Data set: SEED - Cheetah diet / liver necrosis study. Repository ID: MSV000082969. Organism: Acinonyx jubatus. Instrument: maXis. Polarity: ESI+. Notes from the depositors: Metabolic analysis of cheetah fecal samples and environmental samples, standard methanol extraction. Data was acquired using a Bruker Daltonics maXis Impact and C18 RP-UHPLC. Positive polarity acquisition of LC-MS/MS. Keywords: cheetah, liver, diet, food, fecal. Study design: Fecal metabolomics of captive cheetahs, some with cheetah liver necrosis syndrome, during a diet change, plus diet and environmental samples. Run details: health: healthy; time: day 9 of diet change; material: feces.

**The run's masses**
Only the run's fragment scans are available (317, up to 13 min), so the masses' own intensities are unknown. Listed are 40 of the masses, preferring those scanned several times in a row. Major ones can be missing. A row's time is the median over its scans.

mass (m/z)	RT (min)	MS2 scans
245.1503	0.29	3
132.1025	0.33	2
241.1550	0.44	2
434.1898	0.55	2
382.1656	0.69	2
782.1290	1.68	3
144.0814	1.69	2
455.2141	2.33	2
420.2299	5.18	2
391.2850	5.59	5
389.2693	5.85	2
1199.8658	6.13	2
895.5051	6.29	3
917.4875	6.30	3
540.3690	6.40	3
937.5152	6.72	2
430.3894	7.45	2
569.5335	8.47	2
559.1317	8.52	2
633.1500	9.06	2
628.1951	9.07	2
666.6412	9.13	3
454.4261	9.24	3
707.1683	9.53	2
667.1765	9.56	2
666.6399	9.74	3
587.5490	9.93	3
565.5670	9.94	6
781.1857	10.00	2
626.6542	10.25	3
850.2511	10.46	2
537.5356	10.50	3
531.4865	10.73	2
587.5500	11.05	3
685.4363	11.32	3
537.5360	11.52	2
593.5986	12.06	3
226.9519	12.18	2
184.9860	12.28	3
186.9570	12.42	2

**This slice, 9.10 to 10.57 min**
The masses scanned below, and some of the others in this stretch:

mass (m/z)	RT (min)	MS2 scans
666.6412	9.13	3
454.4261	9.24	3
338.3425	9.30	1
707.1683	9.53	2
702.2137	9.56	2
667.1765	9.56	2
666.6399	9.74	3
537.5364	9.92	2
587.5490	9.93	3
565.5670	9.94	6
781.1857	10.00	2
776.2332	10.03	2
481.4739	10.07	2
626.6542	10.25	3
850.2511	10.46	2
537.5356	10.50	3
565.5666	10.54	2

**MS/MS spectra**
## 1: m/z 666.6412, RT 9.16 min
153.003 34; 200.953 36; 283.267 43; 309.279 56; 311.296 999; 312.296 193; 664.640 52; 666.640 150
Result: Tentative formulas, best first: C42H84NO4+ 0.73. Under C42H84NO4+: peaks explained: 311.296 C20H39O2+, 309.279 C20H37O2+.

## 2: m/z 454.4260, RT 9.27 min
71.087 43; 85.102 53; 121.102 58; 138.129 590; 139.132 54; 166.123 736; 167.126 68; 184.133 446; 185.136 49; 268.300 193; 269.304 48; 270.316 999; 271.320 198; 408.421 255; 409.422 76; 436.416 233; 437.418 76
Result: Tentatively 10-(octadecylamino)-10-oxodecanoic acid, CCCCCCCCCCCCCCCCCCNC(=O)CCCCCCCCC(=O)O or a related isomer (C28H55NO3, [M+H]+). Confidence 0.69.
Peak formulas, by exact mass: 436.416 = C28H54NO2+ (H2O lost); 408.421 = C27H54NO+ (CH2O2 lost); 270.316 = C18H40N+; 268.300 = C18H38N+; 184.133 = C10H18NO2+; 166.123 = C10H16NO+; 138.129 = C9H16N+; 121.102 = C9H13+; 85.102 = C6H13+; 71.087 = C5H11+

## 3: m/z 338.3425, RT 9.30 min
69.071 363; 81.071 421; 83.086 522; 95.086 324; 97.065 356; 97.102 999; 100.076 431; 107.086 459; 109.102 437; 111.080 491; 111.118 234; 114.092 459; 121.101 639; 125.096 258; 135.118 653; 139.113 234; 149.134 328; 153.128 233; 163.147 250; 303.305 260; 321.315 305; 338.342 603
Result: Ion C22H44NO+, likely [M+H]+ of C22H43NO; structure open. Confidence 0.96.
Peak formulas, by exact mass: 338.342 = C22H44NO+ precursor; 321.315 = C22H41O+ (NH3 lost); 303.305 = C22H39+ (H2O + NH3 lost); 153.128 = C10H17O+; 139.113 = C9H15O+; 135.118 = C10H15+; 125.096 = C8H13O+; 121.101 = C9H13+; 114.092 = C6H12NO+; 111.118 = C8H15+; 111.080 = C7H11O+; 109.102 = C8H13+; 107.086 = C8H11+; 100.076 = C5H10NO+; 97.102 = C7H13+; 97.065 = C6H9O+; 95.086 = C7H11+; 83.086 = C6H11+; 81.071 = C6H9+; 69.071 = C5H9+

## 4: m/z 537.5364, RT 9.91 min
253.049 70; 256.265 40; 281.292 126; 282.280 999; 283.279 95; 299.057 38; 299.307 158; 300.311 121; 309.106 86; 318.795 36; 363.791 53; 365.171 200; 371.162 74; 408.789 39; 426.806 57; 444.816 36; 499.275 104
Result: Likely N-[2-(hexadecanoylamino)ethyl]hexadecanamide, CCCCCCCCCCCCCCCC(=O)NCCNC(=O)CCCCCCCCCCCCCCC or a close isomer (C34H68N2O2, [M+H]+). Confidence 0.71.
Peak formulas, by exact mass: 299.307 = C18H39N2O+; 282.280 = C18H36NO+

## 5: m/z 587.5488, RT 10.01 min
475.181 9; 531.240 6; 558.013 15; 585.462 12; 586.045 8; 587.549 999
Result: Composition C36H72N2NaO2+; not identified further. This ion alone may not settle the call.

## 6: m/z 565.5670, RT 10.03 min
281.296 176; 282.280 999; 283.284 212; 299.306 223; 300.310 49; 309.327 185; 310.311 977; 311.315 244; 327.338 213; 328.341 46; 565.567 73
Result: Likely N-[2-(hexadecanoylamino)ethyl]octadecanamide, CCCCCCCCCCCCCCCCCC(=O)NCCNC(=O)CCCCCCCCCCCCCCC or a close isomer (C36H72N2O2, [M+H]+). Confidence 0.73.
Peak formulas, by exact mass: 565.567 = C36H73N2O2+ precursor; 327.338 = C20H43N2O+; 310.311 = C20H40NO+; 309.327 = C20H41N2+; 299.306 = C18H39N2O+; 282.280 = C18H36NO+; 281.296 = C18H37N2+

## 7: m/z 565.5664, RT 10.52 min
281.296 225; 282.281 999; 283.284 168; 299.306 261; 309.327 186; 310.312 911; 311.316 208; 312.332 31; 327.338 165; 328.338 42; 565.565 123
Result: Likely N-[2-(hexadecanoylamino)ethyl]octadecanamide, CCCCCCCCCCCCCCCCCC(=O)NCCNC(=O)CCCCCCCCCCCCCCC or a close isomer (C36H72N2O2, [M+H]+). Confidence 0.73.
Peak formulas, by exact mass: 565.565 = C36H73N2O2+ precursor; 327.338 = C20H43N2O+; 310.312 = C20H40NO+; 309.327 = C20H41N2+; 299.306 = C18H39N2O+; 282.281 = C18H36NO+; 281.296 = C18H37N2+

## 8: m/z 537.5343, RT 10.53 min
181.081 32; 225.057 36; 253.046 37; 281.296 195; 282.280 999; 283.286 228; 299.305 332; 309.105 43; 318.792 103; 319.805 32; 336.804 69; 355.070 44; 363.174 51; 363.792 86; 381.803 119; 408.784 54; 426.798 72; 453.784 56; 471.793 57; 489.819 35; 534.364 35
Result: Tentatively N-[2-(hexadecanoylamino)ethyl]hexadecanamide, CCCCCCCCCCCCCCCC(=O)NCCNC(=O)CCCCCCCCCCCCCCC or a related isomer (C34H68N2O2, [M+H]+). Confidence 0.65.
Peak formulas, by exact mass: 282.280 = C18H36NO+; 281.296 = C18H37N2+

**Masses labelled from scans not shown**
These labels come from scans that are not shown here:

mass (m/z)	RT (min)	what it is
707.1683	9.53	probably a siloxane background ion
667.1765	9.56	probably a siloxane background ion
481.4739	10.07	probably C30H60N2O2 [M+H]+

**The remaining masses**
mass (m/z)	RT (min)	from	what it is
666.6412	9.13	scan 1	unassigned
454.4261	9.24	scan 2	tentatively 10-(octadecylamino)-10-oxodecanoic acid or an isomer, C28H55NO3 [M+H]+, usually a lab contaminant
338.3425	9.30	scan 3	probably C22H43NO [M+H]+
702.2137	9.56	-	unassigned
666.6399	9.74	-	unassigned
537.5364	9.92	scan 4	likely N-[2-(hexadecanoylamino)ethyl]hexadecanamide or an isomer, C34H68N2O2 [M+H]+, usually a lab contaminant
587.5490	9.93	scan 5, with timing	probably [M+Na]+ of the molecule that gives 565.5670 (likely N-[2-(hexadecanoylamino)ethyl]octadecanamide or an isomer), usually a lab contaminant
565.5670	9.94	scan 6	likely N-[2-(hexadecanoylamino)ethyl]octadecanamide or an isomer, C36H72N2O2 [M+H]+, usually a lab contaminant
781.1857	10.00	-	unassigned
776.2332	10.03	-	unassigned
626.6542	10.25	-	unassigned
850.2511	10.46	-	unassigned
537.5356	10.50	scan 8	tentatively N-[2-(hexadecanoylamino)ethyl]hexadecanamide or an isomer, C34H68N2O2 [M+H]+, usually a lab contaminant
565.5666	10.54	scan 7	likely N-[2-(hexadecanoylamino)ethyl]octadecanamide or an isomer, C36H72N2O2 [M+H]+, usually a lab contaminant

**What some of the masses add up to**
- At 9.94 min, 2 masses probably come from one molecule, likely N-[2-(hexadecanoylamino)ethyl]octadecanamide or an isomer (C36H72N2O2), usually a lab contaminant: 565.5670 [M+H]+ and 587.5490 [M+Na]+.